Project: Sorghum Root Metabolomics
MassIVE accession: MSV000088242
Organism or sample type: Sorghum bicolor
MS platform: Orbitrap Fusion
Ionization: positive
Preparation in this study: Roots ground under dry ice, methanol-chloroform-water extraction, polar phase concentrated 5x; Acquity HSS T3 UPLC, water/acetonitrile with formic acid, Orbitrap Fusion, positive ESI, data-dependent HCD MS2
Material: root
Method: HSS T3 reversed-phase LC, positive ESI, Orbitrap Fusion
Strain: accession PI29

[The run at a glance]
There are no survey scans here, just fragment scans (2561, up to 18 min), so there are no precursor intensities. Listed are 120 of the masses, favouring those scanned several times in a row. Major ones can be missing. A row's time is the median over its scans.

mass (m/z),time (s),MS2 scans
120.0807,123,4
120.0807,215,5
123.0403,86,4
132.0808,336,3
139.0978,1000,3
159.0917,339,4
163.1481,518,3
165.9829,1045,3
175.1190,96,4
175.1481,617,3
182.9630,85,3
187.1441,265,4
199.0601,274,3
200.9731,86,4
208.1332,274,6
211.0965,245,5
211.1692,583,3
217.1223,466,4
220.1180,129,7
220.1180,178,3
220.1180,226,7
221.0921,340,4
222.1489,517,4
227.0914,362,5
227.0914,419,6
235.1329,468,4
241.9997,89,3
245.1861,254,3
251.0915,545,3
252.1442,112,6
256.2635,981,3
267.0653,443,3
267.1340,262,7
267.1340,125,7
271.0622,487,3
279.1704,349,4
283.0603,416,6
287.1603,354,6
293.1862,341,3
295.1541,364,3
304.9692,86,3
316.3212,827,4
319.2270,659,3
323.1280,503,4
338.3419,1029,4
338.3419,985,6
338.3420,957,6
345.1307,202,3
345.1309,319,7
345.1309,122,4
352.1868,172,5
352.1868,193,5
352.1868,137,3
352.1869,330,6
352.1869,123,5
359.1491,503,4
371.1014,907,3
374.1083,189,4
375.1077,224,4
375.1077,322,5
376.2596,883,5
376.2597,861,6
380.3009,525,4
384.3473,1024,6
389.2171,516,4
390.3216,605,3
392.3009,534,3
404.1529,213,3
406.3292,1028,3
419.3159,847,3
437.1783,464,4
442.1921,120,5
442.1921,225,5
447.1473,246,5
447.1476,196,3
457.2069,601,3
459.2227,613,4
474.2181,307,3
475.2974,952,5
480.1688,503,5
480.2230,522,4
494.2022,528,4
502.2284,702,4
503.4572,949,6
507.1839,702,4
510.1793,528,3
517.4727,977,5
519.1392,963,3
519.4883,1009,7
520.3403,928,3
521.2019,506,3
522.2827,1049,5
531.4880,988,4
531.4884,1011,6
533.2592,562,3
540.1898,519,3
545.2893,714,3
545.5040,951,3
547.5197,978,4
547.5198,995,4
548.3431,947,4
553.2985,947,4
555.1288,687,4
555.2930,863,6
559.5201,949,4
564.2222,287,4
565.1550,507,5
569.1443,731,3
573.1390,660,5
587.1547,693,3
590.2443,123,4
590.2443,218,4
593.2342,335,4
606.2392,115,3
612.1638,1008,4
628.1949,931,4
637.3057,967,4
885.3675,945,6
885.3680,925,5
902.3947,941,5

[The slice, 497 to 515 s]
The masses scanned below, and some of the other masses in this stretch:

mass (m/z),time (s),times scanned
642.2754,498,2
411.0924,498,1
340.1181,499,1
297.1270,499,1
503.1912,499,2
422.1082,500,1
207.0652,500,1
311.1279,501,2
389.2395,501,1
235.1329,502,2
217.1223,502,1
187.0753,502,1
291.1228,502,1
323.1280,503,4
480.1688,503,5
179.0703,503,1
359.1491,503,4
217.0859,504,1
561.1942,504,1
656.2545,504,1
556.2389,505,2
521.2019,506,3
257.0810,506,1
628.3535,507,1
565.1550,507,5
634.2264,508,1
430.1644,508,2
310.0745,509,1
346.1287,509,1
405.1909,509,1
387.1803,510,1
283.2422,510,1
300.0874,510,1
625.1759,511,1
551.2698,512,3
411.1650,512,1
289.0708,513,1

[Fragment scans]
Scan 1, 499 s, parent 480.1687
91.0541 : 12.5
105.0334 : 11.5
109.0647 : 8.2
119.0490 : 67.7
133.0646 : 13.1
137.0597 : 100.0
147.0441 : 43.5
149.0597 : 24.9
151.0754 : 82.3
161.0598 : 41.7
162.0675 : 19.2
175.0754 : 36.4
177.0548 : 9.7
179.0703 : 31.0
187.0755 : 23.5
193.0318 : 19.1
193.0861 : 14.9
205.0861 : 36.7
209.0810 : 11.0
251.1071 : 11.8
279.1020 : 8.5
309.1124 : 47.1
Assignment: Tentative composition C23H30NO8S+.
Peak assignments:
- 91.0541 C7H7+
- 105.0334 C7H5O+
- 109.0647 C7H9O+
- 119.0490 C8H7O+
- 133.0646 C9H9O+
- 137.0597 C8H9O2+
- 147.0441 C9H7O2+
- 149.0597 C9H9O2+
- 151.0754 C9H11O2+
- 161.0598 C10H9O2+
- 162.0675 C10H10O2+•
- 175.0754 C11H11O2+
- 177.0548 C10H9O3+
- 179.0703 C10H11O3+
- 187.0755 C12H11O2+
- 193.0318 C10H9O2S+
- 193.0861 C11H13O3+
- 205.0861 C12H13O3+
- 209.0810 C11H13O4+

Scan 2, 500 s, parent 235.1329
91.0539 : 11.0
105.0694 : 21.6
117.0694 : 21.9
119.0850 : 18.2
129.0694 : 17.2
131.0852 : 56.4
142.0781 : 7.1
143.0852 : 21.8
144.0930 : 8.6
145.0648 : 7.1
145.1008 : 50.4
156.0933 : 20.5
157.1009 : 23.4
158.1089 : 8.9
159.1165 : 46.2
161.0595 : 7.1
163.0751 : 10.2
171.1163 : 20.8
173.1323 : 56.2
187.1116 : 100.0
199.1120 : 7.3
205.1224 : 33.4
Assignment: Ion C14H19O3+, likely [M+H]+ of C14H18O3; structure open.
Structure candidates for C14H18O3 [M+H]+, most likely first:
- Pterosin G, Cc1cc2c(c(C)c1CCO)C(=O)C(CO)C2 0.11
- CC1=CC2CC(C)(C)C(O)C2C2=C1COC2=O 0.04
- something else 0.85
Peak assignments:
- 91.0539 C7H7+
- 105.0694 C8H9+
- 117.0694 C9H9+
- 119.0850 C9H11+
- 129.0694 C10H9+
- 131.0852 C10H11+
- 143.0852 C11H11+ loss of C3H8O3
- 145.0648 C10H9O+ loss of C4H10O2
- 145.1008 C11H13+ loss of C3H6O3
- 156.0933 C12H12+•
- 157.1009 C12H13+ loss of C2H6O3
- 159.1165 C12H15+ loss of C2H4O3
- 161.0595 C10H9O2+ loss of C4H10O
- 163.0751 C10H11O2+ loss of C4H8O
- 171.1163 C13H15+ loss of CH2O2 + H2O
- 173.1323 C13H17+ loss of CH2O3
- 187.1116 C13H15O+ loss of CH4O2
- 199.1120 C14H15O+ loss of 2 H2O
- 205.1224 C13H17O2+ loss of CH2O

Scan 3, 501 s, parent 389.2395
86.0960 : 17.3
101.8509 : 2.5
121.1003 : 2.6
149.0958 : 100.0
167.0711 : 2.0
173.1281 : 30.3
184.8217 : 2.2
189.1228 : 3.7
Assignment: Ion C17H33N4O6+, likely [M+H]+ of C17H32N4O6; structure open.
Peak assignments:
- 86.0960 C5H12N+
- 149.0958 C10H13O+
- 173.1281 C8H17N2O2+

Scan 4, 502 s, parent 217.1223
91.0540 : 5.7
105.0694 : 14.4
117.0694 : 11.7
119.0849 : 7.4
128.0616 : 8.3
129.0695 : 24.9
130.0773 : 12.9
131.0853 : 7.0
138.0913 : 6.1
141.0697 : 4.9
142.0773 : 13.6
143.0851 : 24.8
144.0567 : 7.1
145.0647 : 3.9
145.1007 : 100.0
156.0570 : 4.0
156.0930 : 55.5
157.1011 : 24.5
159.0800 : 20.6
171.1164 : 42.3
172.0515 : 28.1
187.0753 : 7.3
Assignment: Comes out with scan 2, and together they fit one molecule, C14H18O3, as [M+H]+ there and [M+H-H2O]+ here. The ion is then C14H17O2+.
Peak assignments:
- 91.0540 C7H7+
- 105.0694 C8H9+
- 117.0694 C9H9+
- 119.0849 C9H11+ loss of C5H6O2
- 129.0695 C10H9+ loss of C4H8O2
- 130.0773 C10H10+•
- 131.0853 C10H11+ loss of C4H6O2
- 141.0697 C11H9+ loss of C3H8O2
- 142.0773 C11H10+•
- 143.0851 C11H11+ loss of C3H6O2
- 145.1007 C11H13+ loss of C3H4O2
- 156.0930 C12H12+•
- 157.1011 C12H13+ loss of C2H4O2
- 159.0800 C11H11O+ loss of C3H6O
- 171.1164 C13H15+ loss of CH2O2
- 187.0753 C12H11O2+ loss of C2H6

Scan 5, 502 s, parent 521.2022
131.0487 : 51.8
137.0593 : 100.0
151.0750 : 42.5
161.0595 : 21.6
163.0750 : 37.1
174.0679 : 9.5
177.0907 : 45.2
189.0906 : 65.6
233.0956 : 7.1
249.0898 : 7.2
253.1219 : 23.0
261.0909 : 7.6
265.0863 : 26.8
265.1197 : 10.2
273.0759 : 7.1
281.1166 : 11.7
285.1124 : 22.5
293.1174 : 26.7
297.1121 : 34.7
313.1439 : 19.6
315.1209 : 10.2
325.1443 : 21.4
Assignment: Ion formula C26H33O11+; adduct and structure open.
Peak assignments:
- 131.0487 C9H7O+
- 137.0593 C8H9O2+
- 151.0750 C9H11O2+
- 161.0595 C10H9O2+
- 163.0750 C10H11O2+
- 177.0907 C11H13O2+
- 189.0906 C12H13O2+
- 233.0956 C17H13O+
- 249.0898 C17H13O2+
- 253.1219 C17H17O2+
- 261.0909 C18H13O2+
- 281.1166 C18H17O3+
- 297.1121 C18H17O4+
- 315.1209 C18H19O5+

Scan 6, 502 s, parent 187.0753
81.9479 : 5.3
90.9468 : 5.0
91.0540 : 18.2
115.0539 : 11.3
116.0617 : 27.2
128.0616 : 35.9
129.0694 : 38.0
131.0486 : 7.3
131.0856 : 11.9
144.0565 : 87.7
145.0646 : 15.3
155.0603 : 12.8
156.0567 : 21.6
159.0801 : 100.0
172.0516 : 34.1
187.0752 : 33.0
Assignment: Ion formula C12H11O2+; adduct and structure open.
Peak assignments:
- 91.0540 C7H7+ loss of C5H4O2
- 115.0539 C9H7+ loss of C3H4O2
- 116.0617 C9H8+•
- 128.0616 C10H8+•
- 129.0694 C10H9+ loss of C2H2O2
- 131.0486 C9H7O+ loss of C3H4O
- 131.0856 C10H11+ loss of C2O2
- 144.0565 C10H8O+•
- 145.0646 C10H9O+ loss of C2H2O
- 156.0567 C11H8O+•
- 159.0801 C11H11O+ loss of CO
- 172.0516 C11H8O2+•
- 187.0752 C12H11O2+ (precursor)

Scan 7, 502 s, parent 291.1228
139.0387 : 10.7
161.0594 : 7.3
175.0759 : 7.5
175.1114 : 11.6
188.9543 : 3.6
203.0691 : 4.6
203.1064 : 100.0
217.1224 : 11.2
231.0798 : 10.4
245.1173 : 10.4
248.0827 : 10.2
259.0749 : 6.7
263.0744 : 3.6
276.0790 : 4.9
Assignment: Ion C16H19O5+, likely [M+H]+ of C16H18O5; structure open.
Structure candidates for C16H18O5 [M+H]+, most likely first:
- Oidiolactone L, CC12CCCC3(C)c4cc(=O)occ4C(O)C(OC1=O)C23 0.17
- CC=CC12C(=O)OC3(C)OC4(C)OC(=O)C(=CC1C)C4C32 0.06
- something else 0.77
Peak assignments:
- 139.0387 C7H7O3+
- 161.0594 C10H9O2+
- 175.1114 C12H15O+
- 203.0691 C12H11O3+ loss of C4H8O2
- 203.1064 C13H15O2+ loss of C3H4O3
- 217.1224 C14H17O2+ loss of C2H2O3
- 245.1173 C15H17O3+ loss of CH2O2

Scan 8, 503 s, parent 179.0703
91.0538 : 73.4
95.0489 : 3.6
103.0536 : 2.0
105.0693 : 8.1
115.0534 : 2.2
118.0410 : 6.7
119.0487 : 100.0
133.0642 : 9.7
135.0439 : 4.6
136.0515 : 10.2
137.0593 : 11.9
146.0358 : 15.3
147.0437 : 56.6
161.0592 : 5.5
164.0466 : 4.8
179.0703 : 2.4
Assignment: Ion formula C10H11O3+; adduct and structure open.
Peak assignments:
- 91.0538 C7H7+ loss of C3H4O3
- 105.0693 C8H9+ loss of C2H2O3
- 119.0487 C8H7O+ loss of C2H4O2
- 133.0642 C9H9O+ loss of CH2O2
- 135.0439 C8H7O2+ loss of C2H4O
- 136.0515 C8H8O2+•
- 137.0593 C8H9O2+ loss of C2H2O
- 146.0358 C9H6O2+•
- 147.0437 C9H7O2+ loss of CH4O
- 161.0592 C10H9O2+ loss of H2O
- 179.0703 C10H11O3+ (precursor)

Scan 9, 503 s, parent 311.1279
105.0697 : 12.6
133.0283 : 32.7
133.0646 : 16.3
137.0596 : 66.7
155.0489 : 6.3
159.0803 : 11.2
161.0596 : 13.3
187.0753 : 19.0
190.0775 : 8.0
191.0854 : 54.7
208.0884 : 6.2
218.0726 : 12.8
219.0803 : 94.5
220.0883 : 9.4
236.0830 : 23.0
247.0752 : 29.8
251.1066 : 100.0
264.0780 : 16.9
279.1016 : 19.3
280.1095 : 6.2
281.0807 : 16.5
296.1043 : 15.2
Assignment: Ion formula C19H19O4+; adduct and structure open.
Peak assignments:
- 105.0697 C8H9+
- 133.0283 C8H5O2+
- 133.0646 C9H9O+
- 137.0596 C8H9O2+
- 155.0489 C11H7O+
- 159.0803 C11H11O+
- 161.0596 C10H9O2+
- 187.0753 C12H11O2+
- 191.0854 C15H11+
- 218.0726 C16H10O+•
- 219.0803 C16H11O+ loss of C3H8O3
- 236.0830 C16H12O2+•
- 247.0752 C17H11O2+
- 251.1066 C17H15O2+ loss of C2H4O2
- 264.0780 C17H12O3+•
- 279.1016 C18H15O3+ loss of CH4O
- 281.0807 C17H13O4+ loss of C2H6
- 296.1043 C18H16O4+•

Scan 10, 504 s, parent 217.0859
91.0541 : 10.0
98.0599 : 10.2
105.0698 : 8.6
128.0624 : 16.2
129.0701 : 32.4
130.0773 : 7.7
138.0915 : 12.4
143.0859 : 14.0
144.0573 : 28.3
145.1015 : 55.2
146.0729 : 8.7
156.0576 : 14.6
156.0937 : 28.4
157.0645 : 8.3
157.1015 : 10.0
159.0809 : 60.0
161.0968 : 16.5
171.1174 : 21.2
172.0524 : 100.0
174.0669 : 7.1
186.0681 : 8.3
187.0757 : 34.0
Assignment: Ion formula C13H13O3+; adduct and structure open. This ion alone may not settle the call.

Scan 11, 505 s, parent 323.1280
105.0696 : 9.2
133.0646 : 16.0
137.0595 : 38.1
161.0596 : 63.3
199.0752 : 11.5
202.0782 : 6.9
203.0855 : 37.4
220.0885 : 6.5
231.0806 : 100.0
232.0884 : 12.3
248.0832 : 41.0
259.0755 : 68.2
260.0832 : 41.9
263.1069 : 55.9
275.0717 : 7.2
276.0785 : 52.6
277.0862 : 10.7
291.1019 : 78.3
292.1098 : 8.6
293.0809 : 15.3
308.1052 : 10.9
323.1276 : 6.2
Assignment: Ion formula C20H19O4+; adduct and structure open.
Peak assignments:
- 105.0696 C8H9+
- 133.0646 C9H9O+
- 137.0595 C8H9O2+
- 161.0596 C10H9O2+
- 199.0752 C13H11O2+
- 203.0855 C16H11+
- 231.0806 C17H11O+ loss of C3H8O3
- 232.0884 C17H12O+•
- 248.0832 C17H12O2+•
- 260.0832 C18H12O2+•
- 323.1276 C20H19O4+ (precursor)

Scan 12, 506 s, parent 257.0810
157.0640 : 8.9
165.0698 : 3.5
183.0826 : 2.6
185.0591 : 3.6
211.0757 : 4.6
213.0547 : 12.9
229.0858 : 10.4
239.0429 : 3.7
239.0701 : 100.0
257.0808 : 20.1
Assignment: Ion formula C15H13O4+; adduct and structure open.
Peak assignments:
- 157.0640 C11H9O+
- 213.0547 C13H9O3+ loss of C2H4O
- 229.0858 C14H13O3+ loss of CO
- 239.0701 C15H11O3+ loss of H2O
- 257.0808 C15H13O4+ (precursor)

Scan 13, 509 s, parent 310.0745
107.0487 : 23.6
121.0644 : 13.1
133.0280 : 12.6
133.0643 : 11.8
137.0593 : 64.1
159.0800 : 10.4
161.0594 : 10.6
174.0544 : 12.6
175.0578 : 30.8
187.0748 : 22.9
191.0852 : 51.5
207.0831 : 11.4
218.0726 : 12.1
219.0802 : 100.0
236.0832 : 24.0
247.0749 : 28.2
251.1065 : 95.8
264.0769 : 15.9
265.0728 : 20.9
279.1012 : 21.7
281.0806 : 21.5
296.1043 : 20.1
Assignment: Likely calcium adduct ion: CaC16H16NO3+.

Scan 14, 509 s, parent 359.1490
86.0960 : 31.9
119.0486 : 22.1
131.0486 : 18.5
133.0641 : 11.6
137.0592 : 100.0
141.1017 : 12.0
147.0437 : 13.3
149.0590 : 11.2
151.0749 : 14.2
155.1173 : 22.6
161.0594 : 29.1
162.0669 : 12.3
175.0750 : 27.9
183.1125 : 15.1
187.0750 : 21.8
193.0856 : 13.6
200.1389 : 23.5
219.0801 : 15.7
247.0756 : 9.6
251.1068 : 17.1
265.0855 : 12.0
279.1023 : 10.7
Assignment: Fragments with one fitting formula: 155.1173 C8H15N2O+, 151.0749 C9H11O2+, 141.1017 C7H13N2O+, 137.0592 C8H9O2+, 86.0960 C5H12N+. Commonly read as 86.0960 (leucine or isoleucine immonium), though other structures fit. Formula: undetermined. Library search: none.

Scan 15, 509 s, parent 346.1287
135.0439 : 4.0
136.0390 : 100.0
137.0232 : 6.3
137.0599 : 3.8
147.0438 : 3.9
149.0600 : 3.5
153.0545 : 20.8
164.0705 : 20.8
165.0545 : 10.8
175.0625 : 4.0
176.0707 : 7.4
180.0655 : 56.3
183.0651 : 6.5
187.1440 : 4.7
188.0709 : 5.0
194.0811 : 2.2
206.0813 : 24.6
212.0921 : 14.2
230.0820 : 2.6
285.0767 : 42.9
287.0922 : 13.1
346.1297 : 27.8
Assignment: Ion C18H20NO6+, likely [M+H]+ of C18H19NO6; structure open.
Peak assignments:
- 135.0439 C8H7O2+
- 136.0390 C7H6NO2+
- 137.0232 C7H5O3+
- 153.0545 C8H9O3+
- 164.0705 C9H10NO2+
- 165.0545 C9H9O3+
- 176.0707 C10H10NO2+
- 180.0655 C9H10NO3+
- 183.0651 C9H11O4+
- 188.0709 C11H10NO2+
- 206.0813 C11H12NO3+
- 346.1297 C18H20NO6+ (precursor)

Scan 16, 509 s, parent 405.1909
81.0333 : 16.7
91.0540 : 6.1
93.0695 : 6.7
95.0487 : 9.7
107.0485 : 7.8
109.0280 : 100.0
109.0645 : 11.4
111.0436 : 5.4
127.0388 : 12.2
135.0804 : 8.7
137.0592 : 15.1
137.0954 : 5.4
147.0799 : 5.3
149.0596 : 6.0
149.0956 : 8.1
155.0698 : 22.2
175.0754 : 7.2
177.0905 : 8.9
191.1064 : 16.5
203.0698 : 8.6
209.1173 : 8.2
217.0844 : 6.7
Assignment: Ion C22H29O7+, likely [M+H]+ of C22H28O7; structure open.
Peak assignments:
- 81.0333 C5H5O+
- 91.0540 C7H7+
- 93.0695 C7H9+
- 95.0487 C6H7O+
- 107.0485 C7H7O+
- 109.0280 C6H5O2+
- 109.0645 C7H9O+
- 111.0436 C6H7O2+
- 127.0388 C6H7O3+
- 135.0804 C9H11O+
- 137.0592 C8H9O2+
- 137.0954 C9H13O+
- 147.0799 C10H11O+
- 149.0596 C9H9O2+
- 149.0956 C10H13O+
- 155.0698 C8H11O3+
- 175.0754 C11H11O2+
- 177.0905 C11H13O2+
- 191.1064 C12H15O2+
- 203.0698 C12H11O3+
- 209.1173 C12H17O3+
- 217.0844 C13H13O3+

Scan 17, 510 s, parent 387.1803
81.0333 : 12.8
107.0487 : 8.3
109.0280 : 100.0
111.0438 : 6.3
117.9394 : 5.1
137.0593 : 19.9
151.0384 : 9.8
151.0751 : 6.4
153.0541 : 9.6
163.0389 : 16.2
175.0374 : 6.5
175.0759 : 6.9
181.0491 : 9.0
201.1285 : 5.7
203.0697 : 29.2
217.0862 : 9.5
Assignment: Ion formula C22H27O6+; adduct and structure open.
Peak assignments:
- 81.0333 C5H5O+
- 107.0487 C7H7O+
- 109.0280 C6H5O2+
- 111.0438 C6H7O2+
- 137.0593 C8H9O2+
- 151.0384 C8H7O3+
- 151.0751 C9H11O2+
- 153.0541 C8H9O3+
- 163.0389 C9H7O3+
- 181.0491 C9H9O4+
- 203.0697 C12H11O3+
- 217.0862 C13H13O3+

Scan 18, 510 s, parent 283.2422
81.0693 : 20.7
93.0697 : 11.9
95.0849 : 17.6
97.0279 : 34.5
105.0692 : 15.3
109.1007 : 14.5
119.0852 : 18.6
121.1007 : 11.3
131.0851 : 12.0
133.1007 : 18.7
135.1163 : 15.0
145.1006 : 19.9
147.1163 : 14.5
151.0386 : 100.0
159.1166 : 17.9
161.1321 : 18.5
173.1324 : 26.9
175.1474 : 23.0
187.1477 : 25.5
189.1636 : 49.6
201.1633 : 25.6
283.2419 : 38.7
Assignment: Ion formula C21H31+; adduct and structure open. This scan alone may not settle the call.
Structure candidates for C21H34O2 [M+H-2H2O]+, most likely first:
- C=CC1CCC2C3C(O)CC4CC(O)CCC4(C)C3CCC12C 0.13
- C=CC1CCC2C3CCC4CC(O)CCC4(C)C3CC(O)C12C 0.07
- something else 0.80
Peak assignments:
- 81.0693 C6H9+
- 93.0697 C7H9+
- 95.0849 C7H11+
- 105.0692 C8H9+
- 109.1007 C8H13+
- 119.0852 C9H11+
- 121.1007 C9H13+
- 131.0851 C10H11+
- 133.1007 C10H13+
- 135.1163 C10H15+
- 145.1006 C11H13+
- 147.1163 C11H15+
- 159.1166 C12H15+
- 161.1321 C12H17+
- 173.1324 C13H17+
- 175.1474 C13H19+
- 187.1477 C14H19+ loss of C7H12
- 189.1636 C14H21+ loss of C7H10
- 201.1633 C15H21+ loss of C6H10
- 283.2419 C21H31+ (precursor)

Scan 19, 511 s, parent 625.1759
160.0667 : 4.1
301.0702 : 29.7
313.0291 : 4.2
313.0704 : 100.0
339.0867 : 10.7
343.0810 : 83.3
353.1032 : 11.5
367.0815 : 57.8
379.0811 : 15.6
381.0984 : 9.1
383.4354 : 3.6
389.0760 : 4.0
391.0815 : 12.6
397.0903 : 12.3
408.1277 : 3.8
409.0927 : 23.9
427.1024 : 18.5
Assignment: Ion formula C28H33O16+; adduct and structure open.
Peak assignments:
- 301.0702 C16H13O6+
- 313.0704 C17H13O6+
- 343.0810 C18H15O7+
- 397.0903 C21H17O8+

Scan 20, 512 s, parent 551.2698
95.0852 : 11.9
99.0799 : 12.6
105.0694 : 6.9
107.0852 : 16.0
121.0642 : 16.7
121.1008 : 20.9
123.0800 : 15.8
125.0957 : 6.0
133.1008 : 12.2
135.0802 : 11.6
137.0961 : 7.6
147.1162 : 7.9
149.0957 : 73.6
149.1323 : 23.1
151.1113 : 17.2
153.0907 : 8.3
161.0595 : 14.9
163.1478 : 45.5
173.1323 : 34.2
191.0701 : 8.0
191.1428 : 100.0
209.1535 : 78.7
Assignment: Ion C25H43O13+, likely [M+H]+ of C25H42O13; structure open.
Peak assignments:
- 95.0852 C7H11+
- 99.0799 C6H11O+
- 105.0694 C8H9+
- 107.0852 C8H11+
- 121.0642 C8H9O+
- 121.1008 C9H13+
- 123.0800 C8H11O+
- 125.0957 C8H13O+
- 133.1008 C10H13+
- 135.0802 C9H11O+
- 137.0961 C9H13O+
- 147.1162 C11H15+
- 149.0957 C10H13O+
- 149.1323 C11H17+
- 151.1113 C10H15O+
- 153.0907 C9H13O2+
- 161.0595 C10H9O2+
- 163.1478 C12H19+
- 173.1323 C13H17+
- 191.0701 C11H11O3+
- 191.1428 C13H19O+
- 209.1535 C13H21O2+

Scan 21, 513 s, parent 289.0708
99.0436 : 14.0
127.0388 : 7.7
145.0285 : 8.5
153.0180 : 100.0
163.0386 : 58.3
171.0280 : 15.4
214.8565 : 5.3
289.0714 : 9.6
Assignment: Likely Eriodictyol, O=C1CC(c2ccc(O)c(O)c2)Oc2cc(O)cc(O)c21 or a close isomer (C15H12O6, [M+H]+).
Structure candidates for C15H12O6 [M+H]+, most likely first:
- Eriodictyol, O=C1CC(c2ccc(O)c(O)c2)Oc2cc(O)cc(O)c21 0.23
- 2',3,4,4',6'-pentahydroxychalcone, O=C(C=Cc1ccc(O)c(O)c1)c1c(O)cc(O)cc1O 0.22
- something else 0.55
Peak assignments:
- 99.0436 C5H7O2+
- 127.0388 C6H7O3+
- 145.0285 C9H5O2+
- 153.0180 C7H5O4+
- 163.0386 C9H7O3+
- 171.0280 C7H7O5+
- 289.0714 C15H13O6+ (precursor)

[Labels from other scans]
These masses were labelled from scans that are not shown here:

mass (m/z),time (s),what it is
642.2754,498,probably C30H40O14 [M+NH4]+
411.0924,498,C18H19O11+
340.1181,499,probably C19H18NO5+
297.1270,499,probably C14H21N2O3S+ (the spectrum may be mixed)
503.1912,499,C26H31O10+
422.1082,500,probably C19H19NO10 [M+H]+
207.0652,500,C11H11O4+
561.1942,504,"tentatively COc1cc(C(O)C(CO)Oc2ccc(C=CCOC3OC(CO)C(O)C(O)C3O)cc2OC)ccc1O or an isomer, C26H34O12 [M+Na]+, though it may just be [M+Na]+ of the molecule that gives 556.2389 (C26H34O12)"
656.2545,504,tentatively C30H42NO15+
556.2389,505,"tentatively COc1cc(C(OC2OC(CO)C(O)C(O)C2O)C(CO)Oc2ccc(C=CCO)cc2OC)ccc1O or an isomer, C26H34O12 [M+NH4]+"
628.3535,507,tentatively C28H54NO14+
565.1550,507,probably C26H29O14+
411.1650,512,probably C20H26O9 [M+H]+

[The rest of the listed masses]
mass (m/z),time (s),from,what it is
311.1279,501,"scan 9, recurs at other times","C19H19O4+ (perhaps background, or a peak's tail)"
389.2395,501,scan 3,probably C17H32N4O6 [M+H]+
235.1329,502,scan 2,probably C14H18O3 [M+H]+
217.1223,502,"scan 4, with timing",probably [M+H-H2O]+ of the molecule that gives 235.1329 (C14H18O3)
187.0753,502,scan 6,C12H11O2+
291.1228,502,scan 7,probably C16H18O5 [M+H]+
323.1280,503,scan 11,C20H19O4+
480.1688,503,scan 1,tentatively C23H30NO8S+
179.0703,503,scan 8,C10H11O3+
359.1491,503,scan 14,unlabelled
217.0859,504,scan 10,probably C13H13O3+
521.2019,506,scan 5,C26H33O11+
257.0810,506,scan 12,C15H13O4+
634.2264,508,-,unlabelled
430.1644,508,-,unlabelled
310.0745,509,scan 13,probably a calcium adduct ion
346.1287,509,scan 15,probably C18H19NO6 [M+H]+
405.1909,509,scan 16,probably C22H28O7 [M+H]+
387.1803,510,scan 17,C22H27O6+
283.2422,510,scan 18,probably C21H31+
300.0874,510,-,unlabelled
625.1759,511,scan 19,C28H33O16+
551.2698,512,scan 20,probably C25H42O13 [M+H]+
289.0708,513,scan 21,"likely Eriodictyol or an isomer, C15H12O6 [M+H]+"

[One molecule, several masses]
- At 502 s, 2 masses probably come from one molecule, C14H18O3: 235.1329 [M+H]+ and 217.1223 [M+H-H2O]+.